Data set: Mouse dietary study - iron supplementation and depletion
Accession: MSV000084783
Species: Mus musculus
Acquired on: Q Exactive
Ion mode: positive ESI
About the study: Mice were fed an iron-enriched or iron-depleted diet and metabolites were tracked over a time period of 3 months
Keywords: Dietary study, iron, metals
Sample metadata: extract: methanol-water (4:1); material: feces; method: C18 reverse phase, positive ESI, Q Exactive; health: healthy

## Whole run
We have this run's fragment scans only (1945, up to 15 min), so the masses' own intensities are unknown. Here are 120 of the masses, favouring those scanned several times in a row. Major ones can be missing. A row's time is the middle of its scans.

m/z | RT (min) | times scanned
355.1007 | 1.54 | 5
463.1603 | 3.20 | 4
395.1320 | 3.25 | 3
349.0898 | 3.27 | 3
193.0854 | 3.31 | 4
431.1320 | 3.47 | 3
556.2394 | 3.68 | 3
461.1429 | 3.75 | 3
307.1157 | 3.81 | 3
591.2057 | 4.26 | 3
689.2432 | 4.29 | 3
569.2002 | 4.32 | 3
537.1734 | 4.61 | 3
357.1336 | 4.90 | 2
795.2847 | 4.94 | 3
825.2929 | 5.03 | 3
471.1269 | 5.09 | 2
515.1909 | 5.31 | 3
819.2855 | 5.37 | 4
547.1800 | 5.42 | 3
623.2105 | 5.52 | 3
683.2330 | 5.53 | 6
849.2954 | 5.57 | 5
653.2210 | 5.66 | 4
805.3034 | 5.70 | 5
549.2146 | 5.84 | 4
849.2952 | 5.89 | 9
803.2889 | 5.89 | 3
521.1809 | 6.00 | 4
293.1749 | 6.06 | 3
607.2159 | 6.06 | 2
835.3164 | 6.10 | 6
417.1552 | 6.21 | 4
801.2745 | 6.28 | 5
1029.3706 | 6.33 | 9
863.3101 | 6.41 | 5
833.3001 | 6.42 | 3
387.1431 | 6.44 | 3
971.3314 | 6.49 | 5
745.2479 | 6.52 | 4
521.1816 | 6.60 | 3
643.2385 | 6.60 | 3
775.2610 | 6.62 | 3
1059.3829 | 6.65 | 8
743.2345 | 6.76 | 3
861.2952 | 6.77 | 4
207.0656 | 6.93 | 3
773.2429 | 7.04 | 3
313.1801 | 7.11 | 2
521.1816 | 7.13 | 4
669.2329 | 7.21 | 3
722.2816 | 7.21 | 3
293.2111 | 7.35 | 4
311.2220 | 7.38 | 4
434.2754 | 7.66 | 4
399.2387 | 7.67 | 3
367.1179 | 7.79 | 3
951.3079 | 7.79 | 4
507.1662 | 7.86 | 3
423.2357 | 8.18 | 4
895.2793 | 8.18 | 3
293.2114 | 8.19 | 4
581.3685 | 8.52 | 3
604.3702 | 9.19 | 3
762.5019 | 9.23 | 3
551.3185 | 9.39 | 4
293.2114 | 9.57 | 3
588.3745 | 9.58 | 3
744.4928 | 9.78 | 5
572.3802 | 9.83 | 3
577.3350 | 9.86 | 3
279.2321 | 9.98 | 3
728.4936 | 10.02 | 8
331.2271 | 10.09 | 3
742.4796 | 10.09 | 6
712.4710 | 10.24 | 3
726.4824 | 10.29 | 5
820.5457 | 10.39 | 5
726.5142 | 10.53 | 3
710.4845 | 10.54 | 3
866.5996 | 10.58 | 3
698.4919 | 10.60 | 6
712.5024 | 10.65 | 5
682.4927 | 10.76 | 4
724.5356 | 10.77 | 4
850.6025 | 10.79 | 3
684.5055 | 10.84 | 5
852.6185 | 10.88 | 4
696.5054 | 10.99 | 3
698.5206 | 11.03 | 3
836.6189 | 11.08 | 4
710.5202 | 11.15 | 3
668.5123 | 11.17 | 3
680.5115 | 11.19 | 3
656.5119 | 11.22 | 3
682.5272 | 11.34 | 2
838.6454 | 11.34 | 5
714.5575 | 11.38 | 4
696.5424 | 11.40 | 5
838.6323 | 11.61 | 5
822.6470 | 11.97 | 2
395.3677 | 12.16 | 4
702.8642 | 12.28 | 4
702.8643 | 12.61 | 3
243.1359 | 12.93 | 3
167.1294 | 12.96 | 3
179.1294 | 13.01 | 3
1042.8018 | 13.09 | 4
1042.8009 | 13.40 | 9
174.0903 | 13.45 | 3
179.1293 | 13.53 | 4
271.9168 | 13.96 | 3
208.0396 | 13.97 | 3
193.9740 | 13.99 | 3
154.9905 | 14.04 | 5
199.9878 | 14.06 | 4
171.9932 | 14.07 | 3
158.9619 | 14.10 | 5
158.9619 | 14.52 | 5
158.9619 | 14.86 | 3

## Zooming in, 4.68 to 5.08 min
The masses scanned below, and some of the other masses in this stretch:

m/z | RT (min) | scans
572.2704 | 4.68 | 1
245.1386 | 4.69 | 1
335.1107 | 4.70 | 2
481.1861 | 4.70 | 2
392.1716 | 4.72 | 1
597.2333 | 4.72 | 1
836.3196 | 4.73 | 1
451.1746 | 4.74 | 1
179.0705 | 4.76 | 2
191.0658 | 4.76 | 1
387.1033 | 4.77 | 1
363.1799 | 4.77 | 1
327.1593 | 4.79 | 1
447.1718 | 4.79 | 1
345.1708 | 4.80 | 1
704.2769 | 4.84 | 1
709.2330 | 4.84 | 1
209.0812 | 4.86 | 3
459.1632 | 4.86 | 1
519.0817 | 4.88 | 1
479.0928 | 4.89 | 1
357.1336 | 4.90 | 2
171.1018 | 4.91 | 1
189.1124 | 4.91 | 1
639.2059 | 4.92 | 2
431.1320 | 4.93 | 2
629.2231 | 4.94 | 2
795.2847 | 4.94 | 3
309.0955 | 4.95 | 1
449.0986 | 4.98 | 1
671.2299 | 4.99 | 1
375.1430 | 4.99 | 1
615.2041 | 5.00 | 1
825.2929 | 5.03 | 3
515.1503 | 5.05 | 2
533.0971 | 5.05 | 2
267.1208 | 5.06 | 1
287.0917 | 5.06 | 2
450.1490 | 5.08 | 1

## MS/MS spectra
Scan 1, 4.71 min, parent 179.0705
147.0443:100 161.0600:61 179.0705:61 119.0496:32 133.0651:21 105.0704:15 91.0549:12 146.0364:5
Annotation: C10H10O3, seen as [M+H]+. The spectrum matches Coniferyl aldehyde, COc1cc(C=CC=O)ccc1O (MSI level 2).
Peak assignments: 179.0705 = C10H11O3+ (precursor); 161.0600 = C10H9O2+ loss of H2O; 147.0443 = C9H7O2+ coumaroyl acylium; 133.0651 = C9H9O+ loss of CH2O2; 119.0496 = C8H7O+ loss of C2H4O2; 105.0704 = C8H9+ loss of C2H2O3; 91.0549 = C7H7+ benzyl/tropylium

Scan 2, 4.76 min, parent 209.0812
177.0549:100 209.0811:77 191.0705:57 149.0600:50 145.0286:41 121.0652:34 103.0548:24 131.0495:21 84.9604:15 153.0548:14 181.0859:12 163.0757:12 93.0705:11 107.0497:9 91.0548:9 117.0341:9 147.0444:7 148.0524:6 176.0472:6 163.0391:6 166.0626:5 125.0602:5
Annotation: Formula C11H12O4, ion [M+H]+. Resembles Sinapaldehyde (COc1cc(C=CC=O)cc(OC)c1O) but not peak for peak; possibly an isomer.
Peak assignments: 209.0811 = C11H13O4+ (precursor); 191.0705 = C11H11O3+ loss of H2O; 177.0549 = C10H9O3+ loss of CH4O; 153.0548 = C8H9O3+ loss of C3H4O; 149.0600 = C9H9O2+ loss of C2H4O2; 147.0444 = C9H7O2+ loss of C2H6O2; 145.0286 = C9H5O2+; 131.0495 = C9H7O+ loss of C2H6O3; 121.0652 = C8H9O+ loss of C3H4O3; 117.0341 = C8H5O+ loss of C3H8O3; 107.0497 = C7H7O+; 103.0548 = C8H7+; 93.0705 = C7H9+; 91.0548 = C7H7+

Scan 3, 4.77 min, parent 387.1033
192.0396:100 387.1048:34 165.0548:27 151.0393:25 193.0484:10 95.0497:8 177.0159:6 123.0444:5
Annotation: Small ions: 123.0444 C7H7O2+, 95.0497 C6H7O+.

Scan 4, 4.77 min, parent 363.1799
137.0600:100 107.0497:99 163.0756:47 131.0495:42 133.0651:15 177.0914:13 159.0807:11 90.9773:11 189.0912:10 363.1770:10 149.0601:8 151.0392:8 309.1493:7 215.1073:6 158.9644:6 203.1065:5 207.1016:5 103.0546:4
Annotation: C20H27O6+; most likely C20H26O6 as [M+H]+. No structure assigned. (p = 0.99).
Peak assignments: 309.1493 = C20H21O3+ loss of 3 H2O; 215.1073 = C14H15O2+; 207.1016 = C12H15O3+; 203.1065 = C13H15O2+; 189.0912 = C12H13O2+; 177.0914 = C11H13O2+; 163.0756 = C10H11O2+; 159.0807 = C11H11O+; 151.0392 = C8H7O3+; 149.0601 = C9H9O2+; 137.0600 = C8H9O2+; 133.0651 = C9H9O+; 131.0495 = C9H7O+; 107.0497 = C7H7O+; 103.0546 = C8H7+

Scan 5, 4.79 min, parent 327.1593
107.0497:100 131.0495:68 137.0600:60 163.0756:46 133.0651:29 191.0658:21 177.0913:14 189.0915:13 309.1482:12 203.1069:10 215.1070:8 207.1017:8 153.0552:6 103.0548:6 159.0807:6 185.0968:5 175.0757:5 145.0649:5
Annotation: Elutes with scan 4, and the two masses fit one molecule, C20H26O6, as [M+H]+ there and [M+H-2H2O]+ here. So this ion is probably C20H23O4+.
Peak assignments: 215.1070 = C14H15O2+; 207.1017 = C12H15O3+; 203.1069 = C13H15O2+; 189.0915 = C12H13O2+; 185.0968 = C13H13O+; 177.0913 = C11H13O2+; 175.0757 = C11H11O2+; 163.0756 = C10H11O2+; 159.0807 = C11H11O+; 153.0552 = C8H9O3+; 145.0649 = C10H9O+; 137.0600 = C8H9O2+; 133.0651 = C9H9O+; 131.0495 = C9H7O+; 107.0497 = C7H7O+; 103.0548 = C8H7+

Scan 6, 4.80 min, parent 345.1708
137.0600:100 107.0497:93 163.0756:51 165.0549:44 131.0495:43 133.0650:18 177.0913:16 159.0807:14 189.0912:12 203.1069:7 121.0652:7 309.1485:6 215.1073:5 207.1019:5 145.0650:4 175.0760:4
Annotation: Tentatively COc1cc(CCC(O)CC(=O)CCc2ccc(O)cc2)ccc1O (C20H24O5, [M+H]+). (p = 0.51). Likely class: Diarylheptanoids.
Structure candidates for C20H24O5 [M+H]+, most likely first: COc1cc(CCC(O)CC(=O)CCc2ccc(O)cc2)ccc1O, p=0.51; other, p=0.49
Peak assignments: 309.1485 = C20H21O3+ loss of 2 H2O; 215.1073 = C14H15O2+; 207.1019 = C12H15O3+; 203.1069 = C13H15O2+; 189.0912 = C12H13O2+; 177.0913 = C11H13O2+; 175.0760 = C11H11O2+; 165.0549 = C9H9O3+; 163.0756 = C10H11O2+; 159.0807 = C11H11O+; 145.0650 = C10H9O+; 137.0600 = C8H9O2+; 133.0650 = C9H9O+; 131.0495 = C9H7O+; 121.0652 = C8H9O+; 107.0497 = C7H7O+

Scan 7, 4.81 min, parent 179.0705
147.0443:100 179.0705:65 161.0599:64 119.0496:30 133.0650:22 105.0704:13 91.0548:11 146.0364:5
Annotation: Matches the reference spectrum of Coniferyl aldehyde. Formula C10H10O3, ion [M+H]+, structure c1(O)ccc(C=CC=O)cc1OC.
Peak assignments: 179.0705 = C10H11O3+ (precursor); 161.0599 = C10H9O2+ loss of H2O; 147.0443 = C9H7O2+ coumaroyl acylium; 133.0650 = C9H9O+ loss of CH2O2; 119.0496 = C8H7O+ loss of C2H4O2; 105.0704 = C8H9+ loss of C2H2O3; 91.0548 = C7H7+ benzyl/tropylium

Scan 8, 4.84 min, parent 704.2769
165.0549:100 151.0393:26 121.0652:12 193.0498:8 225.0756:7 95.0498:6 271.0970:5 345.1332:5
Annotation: Level 2: Nuezhenide | C31H42O17 | [M+NH4]+ | OC1C(OCCc2ccc(O)cc2)OC(COC(=O)CC2C(C(=O)OC)=COC(OC3OC(CO)C(O)C(O)C3O)C2=CC)C(O)C1O A positional isomer or stereoisomer could give the same spectrum.
Peak assignments: 225.0756 = C11H13O5+; 193.0498 = C10H9O4+; 165.0549 = C9H9O3+; 151.0393 = C8H7O3+; 121.0652 = C8H9O+

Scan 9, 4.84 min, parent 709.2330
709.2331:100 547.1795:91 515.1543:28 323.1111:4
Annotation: Elutes with scan 8, and together they fit one molecule, C31H42O17, as [M+NH4]+ there and [M+Na]+ here. Nuezhenide, CC=C1C(OC2OC(CO)C(O)C(O)C2O)OC=C(C(=O)OC)C1CC(=O)OCC1OC(OCCc2ccc(O)cc2)C(O)C(O)C1O or a close isomer (C31H42O17, [M+Na]+). (p = 0.99). Likely class: Saccharolipids.
Peak assignments: 709.2331 = C31H42NaO17+ (precursor); 547.1795 = C25H32NaO12+; 515.1543 = C24H28NaO11+; 323.1111 = C14H20NaO7+

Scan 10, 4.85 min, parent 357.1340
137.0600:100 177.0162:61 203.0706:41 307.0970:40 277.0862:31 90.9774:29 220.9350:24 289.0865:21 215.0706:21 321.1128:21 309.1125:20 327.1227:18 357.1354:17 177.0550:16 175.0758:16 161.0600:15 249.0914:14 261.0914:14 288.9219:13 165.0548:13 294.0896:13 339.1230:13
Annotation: The ion is C20H21O6+. (p = 1.00).
Structure candidates, most likely first: Balanophonin, COc1cc(C2Oc3c(OC)cc(C=CC=O)cc3C2CO)ccc1O as [M+H]+, p=0.17; Erythro-Guaiacylglycerol-beta-coniferyl aldehyde ether, COc1cc(C(O)C(CO)Oc2ccc(C=CC=O)cc2OC)ccc1O as [M+H-H2O]+, p=0.04; Pluviatilol, COc1cc(C2OCC3C(c4ccc5c(c4)OCO5)OCC23)ccc1O as [M+H]+, p=0.03; other, p=0.76
Peak assignments: 357.1354 = C20H21O6+ (precursor); 339.1230 = C20H19O5+ loss of H2O; 327.1227 = C19H19O5+ loss of CH2O; 321.1128 = C20H17O4+ loss of 2 H2O; 309.1125 = C19H17O4+ loss of CH4O2; 307.0970 = C19H15O4+; 294.0896 = C18H14O4+•; 289.0865 = C19H13O3+; 277.0862 = C18H13O3+; 261.0914 = C18H13O2+; 249.0914 = C17H13O2+; 215.0706 = C13H11O3+; 203.0706 = C12H11O3+; 177.0550 = C10H9O3+; 175.0758 = C11H11O2+; 165.0548 = C9H9O3+; 161.0600 = C10H9O2+; 137.0600 = C8H9O2+

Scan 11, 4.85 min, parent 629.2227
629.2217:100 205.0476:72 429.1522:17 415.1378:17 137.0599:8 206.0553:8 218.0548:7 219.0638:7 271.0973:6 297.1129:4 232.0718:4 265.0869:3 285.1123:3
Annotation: C30H38NaO13+; most likely C30H38O13 as [M+Na]+. No structure assigned. (p = 0.96).
Structure candidates for C30H38O13 [M+Na]+, most likely first: COc1cc(C(O)C(CO)Oc2c(OC)cc(C(O)C(CO)Oc3c(OC)cc(CO)cc3OC)cc2OC)ccc1O (in silico), p=0.19; other, p=0.81
Peak assignments: 629.2217 = C30H38NaO13+ (precursor); 429.1522 = C21H26NaO8+; 415.1378 = C20H24NaO8+; 297.1129 = C18H17O4+; 285.1123 = C17H17O4+; 271.0973 = C16H15O4+; 265.0869 = C17H13O3+; 219.0638 = C10H12NaO4+; 218.0548 = C10H11NaO4+•; 206.0553 = C9H11NaO4+•; 205.0476 = C9H10NaO4+; 137.0599 = C8H9O2+

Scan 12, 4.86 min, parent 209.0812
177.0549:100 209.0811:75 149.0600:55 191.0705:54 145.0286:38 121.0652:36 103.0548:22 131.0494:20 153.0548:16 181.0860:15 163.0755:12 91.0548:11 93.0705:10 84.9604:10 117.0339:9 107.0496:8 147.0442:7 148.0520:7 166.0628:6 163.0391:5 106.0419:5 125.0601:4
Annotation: Tentative: Sinapaldehyde (C11H12O4, [M+H]+), COc1cc(C=CC=O)cc(OC)c1O, or a close isomer.
Peak assignments: 209.0811 = C11H13O4+ (precursor); 191.0705 = C11H11O3+ loss of H2O; 181.0860 = C10H13O3+ loss of CO; 177.0549 = C10H9O3+ loss of CH4O; 163.0755 = C10H11O2+ loss of CH2O2; 163.0391 = C9H7O3+ loss of C2H6O; 153.0548 = C8H9O3+ loss of C3H4O; 149.0600 = C9H9O2+ loss of C2H4O2; 147.0442 = C9H7O2+ loss of C2H6O2; 145.0286 = C9H5O2+; 131.0494 = C9H7O+ loss of C2H6O3; 121.0652 = C8H9O+ loss of C3H4O3; 117.0339 = C8H5O+ loss of C3H8O3; 107.0496 = C7H7O+; 103.0548 = C8H7+; 93.0705 = C7H9+; 91.0548 = C7H7+

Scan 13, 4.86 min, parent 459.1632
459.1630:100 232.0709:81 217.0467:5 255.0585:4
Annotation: C22H28NaO9+; most likely C22H28O9 as [M+Na]+. No structure assigned. (p = 0.96).
Structure candidates for C22H28O9 [M+Na]+, most likely first: COc1cc(C(O)C(CO)Oc2c(OC)cc(C=CCO)cc2OC)cc(OC)c1O, p=0.49; other, p=0.51
Peak assignments: 459.1630 = C22H28NaO9+ (precursor); 232.0709 = C11H13NaO4+•

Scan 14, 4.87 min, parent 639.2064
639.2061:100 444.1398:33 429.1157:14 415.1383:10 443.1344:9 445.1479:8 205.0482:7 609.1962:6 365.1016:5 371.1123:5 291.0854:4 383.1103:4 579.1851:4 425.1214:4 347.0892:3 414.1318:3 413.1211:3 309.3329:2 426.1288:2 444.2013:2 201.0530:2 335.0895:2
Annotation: C31H36NaO13+; most likely C31H36O13 as [M+Na]+. No structure assigned. (p = 0.98).
Peak assignments: 639.2061 = C31H36NaO13+ (precursor); 609.1962 = C30H34NaO12+ loss of CH2O; 579.1851 = C29H32NaO11+ loss of C2H4O2; 445.1479 = C21H26NaO9+; 444.1398 = C21H25NaO9+•; 443.1344 = C23H23O9+; 429.1157 = C20H22NaO9+; 425.1214 = C21H22NaO8+; 415.1383 = C20H24NaO8+; 413.1211 = C20H22NaO8+; 383.1103 = C19H20NaO7+; 371.1123 = C18H20NaO7+; 365.1016 = C19H18NaO6+; 347.0892 = C19H16NaO5+; 335.0895 = C18H16NaO5+; 291.0854 = C13H16NaO6+; 205.0482 = C9H10NaO4+; 201.0530 = C10H10NaO3+

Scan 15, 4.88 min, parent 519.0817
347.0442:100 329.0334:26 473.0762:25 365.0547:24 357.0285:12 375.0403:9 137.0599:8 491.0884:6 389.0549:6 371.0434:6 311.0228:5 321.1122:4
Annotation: Precursor loses CH2O2 to 473.0762, C6H10O5 to 357.0285.

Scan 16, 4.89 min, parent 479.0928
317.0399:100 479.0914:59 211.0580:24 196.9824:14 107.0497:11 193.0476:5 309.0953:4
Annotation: Precursor loses C6H10O5 to 317.0399. Small ions: 107.0497 C7H7O+.

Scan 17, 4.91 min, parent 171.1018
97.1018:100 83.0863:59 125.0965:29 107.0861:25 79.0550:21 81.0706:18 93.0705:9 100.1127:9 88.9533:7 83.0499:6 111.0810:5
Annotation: The ion is C9H15O3+. (p = 1.00).
Peak assignments: 125.0965 = C8H13O+ loss of CH2O2; 111.0810 = C7H11O+ loss of C2H4O2; 107.0861 = C8H11+ loss of CH2O2 + H2O; 97.1018 = C7H13+ loss of C2H2O3; 93.0705 = C7H9+ loss of C2H6O3; 83.0863 = C6H11+ loss of C3H4O3; 83.0499 = C5H7O+ loss of C4H8O2; 81.0706 = C6H9+ loss of C3H6O3; 79.0550 = C6H7+ loss of C3H8O3

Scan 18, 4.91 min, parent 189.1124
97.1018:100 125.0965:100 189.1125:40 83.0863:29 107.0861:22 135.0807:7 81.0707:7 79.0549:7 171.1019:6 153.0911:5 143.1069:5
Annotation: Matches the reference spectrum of Azelaic acid. Formula C9H16O4, ion [M+H]+, structure O=C(O)CCCCCCCC(=O)O. Belongs to Lipids and lipid-like molecules / Fatty Acyls.
Peak assignments: 189.1125 = C9H17O4+ (precursor); 171.1019 = C9H15O3+ loss of H2O; 153.0911 = C9H13O2+ loss of 2 H2O; 143.1069 = C8H15O2+ loss of CH2O2; 135.0807 = C9H11O+ loss of 3 H2O; 125.0965 = C8H13O+ loss of CH2O2 + H2O; 107.0861 = C8H11+; 97.1018 = C7H13+ loss of C2H4O4; 83.0863 = C6H11+; 81.0707 = C6H9+; 79.0549 = C6H7+

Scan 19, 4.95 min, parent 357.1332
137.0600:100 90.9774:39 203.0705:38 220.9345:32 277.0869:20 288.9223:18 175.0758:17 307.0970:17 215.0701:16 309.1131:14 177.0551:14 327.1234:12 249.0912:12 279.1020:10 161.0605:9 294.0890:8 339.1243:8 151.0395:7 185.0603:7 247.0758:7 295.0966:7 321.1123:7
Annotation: C20H21O6+; most likely C20H20O6 as [M+H]+. No structure assigned. (p = 0.73).
Structure candidates, most likely first: Balanophonin, COc1cc(C2Oc3c(OC)cc(C=CC=O)cc3C2CO)ccc1O as [M+H]+, p=0.21; 6-hydroxypinoresinol, COc1cc(C2OCC3C2COC3(O)c2ccc(O)c(OC)c2)ccc1O as [M+H-H2O]+, p=0.05; COc1cc(C2OCC3(OC3c3ccc(O)c(OC)c3)C2CO)ccc1O as [M+H-H2O]+, p=0.04; other, p=0.70
Peak assignments: 339.1243 = C20H19O5+ loss of H2O; 327.1234 = C19H19O5+ loss of CH2O; 321.1123 = C20H17O4+ loss of 2 H2O; 309.1131 = C19H17O4+ loss of CH4O2; 307.0970 = C19H15O4+; 295.0966 = C18H15O4+ loss of C2H6O2; 279.1020 = C18H15O3+ loss of C2H6O3; 277.0869 = C18H13O3+; 249.0912 = C17H13O2+; 247.0758 = C17H11O2+; 215.0701 = C13H11O3+; 203.0705 = C12H11O3+; 185.0603 = C12H9O2+; 177.0551 = C10H9O3+; 175.0758 = C11H11O2+; 161.0605 = C10H9O2+; 151.0395 = C8H7O3+; 137.0600 = C8H9O2+

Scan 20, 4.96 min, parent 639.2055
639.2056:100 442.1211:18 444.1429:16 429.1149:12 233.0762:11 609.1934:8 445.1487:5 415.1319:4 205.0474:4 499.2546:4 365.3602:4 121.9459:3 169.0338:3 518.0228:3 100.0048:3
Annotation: Tentative composition C31H36NaO13+.

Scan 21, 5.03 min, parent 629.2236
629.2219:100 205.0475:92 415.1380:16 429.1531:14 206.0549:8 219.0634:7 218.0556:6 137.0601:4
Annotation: C30H38NaO13+; most likely C30H38O13 as [M+Na]+. No structure assigned. (p = 0.98).
Structure candidates for C30H38O13 [M+Na]+, most likely first: COc1cc(C(O)C(CO)Oc2c(OC)cc(C(O)C(CO)Oc3c(OC)cc(CO)cc3OC)cc2OC)ccc1O (in silico), p=0.19; other, p=0.81
Peak assignments: 629.2219 = C30H38NaO13+ (precursor); 429.1531 = C21H26NaO8+; 415.1380 = C20H24NaO8+; 219.0634 = C10H12NaO4+; 205.0475 = C9H10NaO4+; 137.0601 = C8H9O2+

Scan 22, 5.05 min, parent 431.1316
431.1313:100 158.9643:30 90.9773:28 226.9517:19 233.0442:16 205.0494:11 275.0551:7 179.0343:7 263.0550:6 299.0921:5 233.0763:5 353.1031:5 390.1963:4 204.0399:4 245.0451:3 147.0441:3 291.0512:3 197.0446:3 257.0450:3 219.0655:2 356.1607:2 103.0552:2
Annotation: Tentative composition C20H24NaO9+.

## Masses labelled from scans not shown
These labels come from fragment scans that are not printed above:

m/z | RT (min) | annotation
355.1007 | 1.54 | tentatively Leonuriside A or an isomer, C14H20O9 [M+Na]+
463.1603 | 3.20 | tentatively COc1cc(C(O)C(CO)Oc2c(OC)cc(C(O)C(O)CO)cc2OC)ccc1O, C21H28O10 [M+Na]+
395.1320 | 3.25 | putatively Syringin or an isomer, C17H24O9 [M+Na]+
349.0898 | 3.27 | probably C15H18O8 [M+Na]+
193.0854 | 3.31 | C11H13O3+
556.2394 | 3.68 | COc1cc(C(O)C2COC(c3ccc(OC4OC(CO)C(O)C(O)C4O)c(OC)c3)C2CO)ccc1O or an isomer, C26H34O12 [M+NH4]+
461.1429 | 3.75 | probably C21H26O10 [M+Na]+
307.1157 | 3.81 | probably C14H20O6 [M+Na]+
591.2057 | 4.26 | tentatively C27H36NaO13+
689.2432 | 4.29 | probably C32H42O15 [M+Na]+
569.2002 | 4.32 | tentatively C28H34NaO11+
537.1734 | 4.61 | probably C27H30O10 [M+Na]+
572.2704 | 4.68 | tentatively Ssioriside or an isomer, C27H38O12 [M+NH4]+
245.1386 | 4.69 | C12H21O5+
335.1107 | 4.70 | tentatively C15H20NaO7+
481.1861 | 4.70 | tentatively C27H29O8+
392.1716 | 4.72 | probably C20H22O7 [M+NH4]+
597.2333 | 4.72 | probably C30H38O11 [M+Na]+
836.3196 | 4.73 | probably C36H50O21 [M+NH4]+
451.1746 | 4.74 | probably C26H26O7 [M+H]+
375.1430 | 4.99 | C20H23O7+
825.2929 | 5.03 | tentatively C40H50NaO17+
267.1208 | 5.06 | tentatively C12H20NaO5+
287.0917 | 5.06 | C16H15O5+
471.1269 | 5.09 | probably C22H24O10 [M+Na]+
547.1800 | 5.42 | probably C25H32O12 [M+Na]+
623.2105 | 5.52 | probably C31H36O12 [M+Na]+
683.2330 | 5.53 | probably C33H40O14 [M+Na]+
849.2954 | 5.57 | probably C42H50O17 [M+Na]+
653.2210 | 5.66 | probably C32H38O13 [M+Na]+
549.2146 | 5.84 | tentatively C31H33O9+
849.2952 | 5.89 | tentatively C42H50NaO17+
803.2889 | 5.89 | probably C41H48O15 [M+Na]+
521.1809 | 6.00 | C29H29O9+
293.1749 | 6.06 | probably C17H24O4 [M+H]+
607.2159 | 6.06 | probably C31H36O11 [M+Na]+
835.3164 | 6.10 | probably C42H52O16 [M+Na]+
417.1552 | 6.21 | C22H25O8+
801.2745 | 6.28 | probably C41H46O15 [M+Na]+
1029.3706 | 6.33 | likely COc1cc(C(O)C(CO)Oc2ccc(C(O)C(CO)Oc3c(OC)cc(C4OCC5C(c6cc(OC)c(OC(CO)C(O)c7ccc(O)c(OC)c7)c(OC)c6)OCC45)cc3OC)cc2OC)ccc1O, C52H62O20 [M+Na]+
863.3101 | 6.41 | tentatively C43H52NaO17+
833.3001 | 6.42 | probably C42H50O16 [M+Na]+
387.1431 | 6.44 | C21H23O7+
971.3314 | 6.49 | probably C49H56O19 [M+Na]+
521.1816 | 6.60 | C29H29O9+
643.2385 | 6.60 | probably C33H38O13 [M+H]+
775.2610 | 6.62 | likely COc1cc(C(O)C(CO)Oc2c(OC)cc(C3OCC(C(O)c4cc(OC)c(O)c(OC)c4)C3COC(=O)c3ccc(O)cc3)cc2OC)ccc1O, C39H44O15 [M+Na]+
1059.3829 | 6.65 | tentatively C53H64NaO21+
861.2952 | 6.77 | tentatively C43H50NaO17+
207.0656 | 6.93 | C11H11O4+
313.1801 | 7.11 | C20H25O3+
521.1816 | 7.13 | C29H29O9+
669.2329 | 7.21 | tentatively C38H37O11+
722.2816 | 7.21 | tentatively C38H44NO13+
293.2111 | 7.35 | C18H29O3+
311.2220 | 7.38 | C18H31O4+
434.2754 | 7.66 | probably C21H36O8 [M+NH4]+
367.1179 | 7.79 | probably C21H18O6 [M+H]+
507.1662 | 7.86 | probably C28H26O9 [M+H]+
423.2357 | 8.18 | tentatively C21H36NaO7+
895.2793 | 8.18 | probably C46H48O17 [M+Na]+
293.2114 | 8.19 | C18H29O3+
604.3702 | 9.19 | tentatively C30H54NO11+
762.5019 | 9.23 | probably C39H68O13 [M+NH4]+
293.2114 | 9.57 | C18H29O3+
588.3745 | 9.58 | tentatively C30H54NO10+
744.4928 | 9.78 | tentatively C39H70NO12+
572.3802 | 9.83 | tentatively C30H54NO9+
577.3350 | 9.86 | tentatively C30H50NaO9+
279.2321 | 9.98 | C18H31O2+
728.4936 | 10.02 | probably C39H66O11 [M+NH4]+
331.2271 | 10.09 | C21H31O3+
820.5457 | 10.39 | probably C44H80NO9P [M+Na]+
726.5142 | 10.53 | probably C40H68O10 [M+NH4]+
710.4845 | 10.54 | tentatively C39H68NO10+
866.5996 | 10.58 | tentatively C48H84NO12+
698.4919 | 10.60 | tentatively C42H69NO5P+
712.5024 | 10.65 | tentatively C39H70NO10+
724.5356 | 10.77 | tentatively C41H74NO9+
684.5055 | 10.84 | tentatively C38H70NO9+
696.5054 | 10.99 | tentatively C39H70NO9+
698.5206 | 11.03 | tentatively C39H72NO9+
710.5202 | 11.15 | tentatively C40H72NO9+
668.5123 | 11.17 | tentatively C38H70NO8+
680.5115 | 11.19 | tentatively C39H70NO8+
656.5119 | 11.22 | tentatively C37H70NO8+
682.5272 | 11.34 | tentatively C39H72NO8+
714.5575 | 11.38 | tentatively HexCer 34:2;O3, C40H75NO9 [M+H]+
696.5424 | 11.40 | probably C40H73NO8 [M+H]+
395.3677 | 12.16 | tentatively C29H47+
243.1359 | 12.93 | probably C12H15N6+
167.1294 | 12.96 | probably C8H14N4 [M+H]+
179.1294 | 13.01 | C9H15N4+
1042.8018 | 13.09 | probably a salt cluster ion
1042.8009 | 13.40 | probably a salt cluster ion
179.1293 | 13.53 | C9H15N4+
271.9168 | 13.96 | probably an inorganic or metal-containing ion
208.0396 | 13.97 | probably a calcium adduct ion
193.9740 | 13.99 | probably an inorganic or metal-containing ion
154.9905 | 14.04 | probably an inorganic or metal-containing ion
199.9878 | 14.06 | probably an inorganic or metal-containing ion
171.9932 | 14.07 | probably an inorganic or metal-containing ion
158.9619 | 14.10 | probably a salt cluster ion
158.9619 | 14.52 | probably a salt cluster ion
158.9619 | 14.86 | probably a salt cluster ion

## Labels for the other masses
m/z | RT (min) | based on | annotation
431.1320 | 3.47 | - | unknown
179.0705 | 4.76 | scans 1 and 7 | putatively Coniferyl aldehyde, C10H10O3 [M+H]+
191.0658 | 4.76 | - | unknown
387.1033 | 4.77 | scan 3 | unknown
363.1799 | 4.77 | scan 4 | probably C20H26O6 [M+H]+
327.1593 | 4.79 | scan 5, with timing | probably [M+H-H2O]+ of the molecule that gives 345.1708 (tentatively COc1cc(CCC(O)CC(=O)CCc2ccc(O)cc2)ccc1O)
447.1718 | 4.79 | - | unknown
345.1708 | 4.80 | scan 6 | tentatively COc1cc(CCC(O)CC(=O)CCc2ccc(O)cc2)ccc1O, C20H24O5 [M+H]+
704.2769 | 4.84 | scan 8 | putatively Nuezhenide or an isomer, C31H42O17 [M+NH4]+
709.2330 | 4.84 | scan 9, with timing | probably [M+Na]+ of the molecule that gives 704.2769 (putatively Nuezhenide or an isomer)
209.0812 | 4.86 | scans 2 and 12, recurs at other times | tentatively Sinapaldehyde or an isomer, C11H12O4 [M+H]+ (perhaps background, or a peak's tail)
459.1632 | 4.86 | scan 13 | probably C22H28O9 [M+Na]+
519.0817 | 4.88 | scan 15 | unknown
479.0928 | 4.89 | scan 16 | unknown
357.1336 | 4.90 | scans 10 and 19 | probably C20H20O6 [M+H]+
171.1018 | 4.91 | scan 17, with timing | probably [M+H-H2O]+ of the molecule that gives 189.1124 (putatively Azelaic acid)
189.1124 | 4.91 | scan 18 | putatively Azelaic acid, C9H16O4 [M+H]+
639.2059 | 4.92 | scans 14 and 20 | probably C31H36O13 [M+Na]+
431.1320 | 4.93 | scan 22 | tentatively C20H24NaO9+
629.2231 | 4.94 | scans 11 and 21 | probably C30H38O13 [M+Na]+
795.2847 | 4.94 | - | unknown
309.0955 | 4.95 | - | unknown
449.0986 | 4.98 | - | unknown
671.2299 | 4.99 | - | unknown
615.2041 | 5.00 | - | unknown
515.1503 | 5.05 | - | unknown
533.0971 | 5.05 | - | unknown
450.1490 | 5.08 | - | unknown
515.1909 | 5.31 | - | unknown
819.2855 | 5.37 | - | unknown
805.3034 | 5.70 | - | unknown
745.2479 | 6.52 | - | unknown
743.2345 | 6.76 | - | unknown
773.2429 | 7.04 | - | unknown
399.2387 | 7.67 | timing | probably [M+H-H2O]+ of the molecule that gives 434.2754 (C21H36O8)
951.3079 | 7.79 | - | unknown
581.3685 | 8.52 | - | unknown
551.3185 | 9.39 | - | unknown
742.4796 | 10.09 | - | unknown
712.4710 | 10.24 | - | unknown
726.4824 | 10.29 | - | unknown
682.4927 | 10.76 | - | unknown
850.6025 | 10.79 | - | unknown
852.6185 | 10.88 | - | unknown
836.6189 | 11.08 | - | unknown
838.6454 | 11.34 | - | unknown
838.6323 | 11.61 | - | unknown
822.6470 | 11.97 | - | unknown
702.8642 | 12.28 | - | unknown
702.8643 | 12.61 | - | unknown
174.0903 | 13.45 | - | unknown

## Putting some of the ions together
- At 4.80 min, 2 masses probably come from one molecule, tentatively COc1cc(CCC(O)CC(=O)CCc2ccc(O)cc2)ccc1O (C20H24O5): 345.1708 [M+H]+ and 327.1593 [M+H-H2O]+.
- At 4.84 min, 2 masses probably come from one molecule, putatively Nuezhenide or an isomer (C31H42O17): 704.2769 [M+NH4]+ and 709.2330 [M+Na]+.
- At 4.91 min, 2 masses probably come from one molecule, putatively Azelaic acid (C9H16O4): 189.1124 [M+H]+ and 171.1018 [M+H-H2O]+.
- At 7.66 min, 2 masses probably come from one molecule, C21H36O8: 434.2754 [M+NH4]+ and 399.2387 [M+H-H2O]+.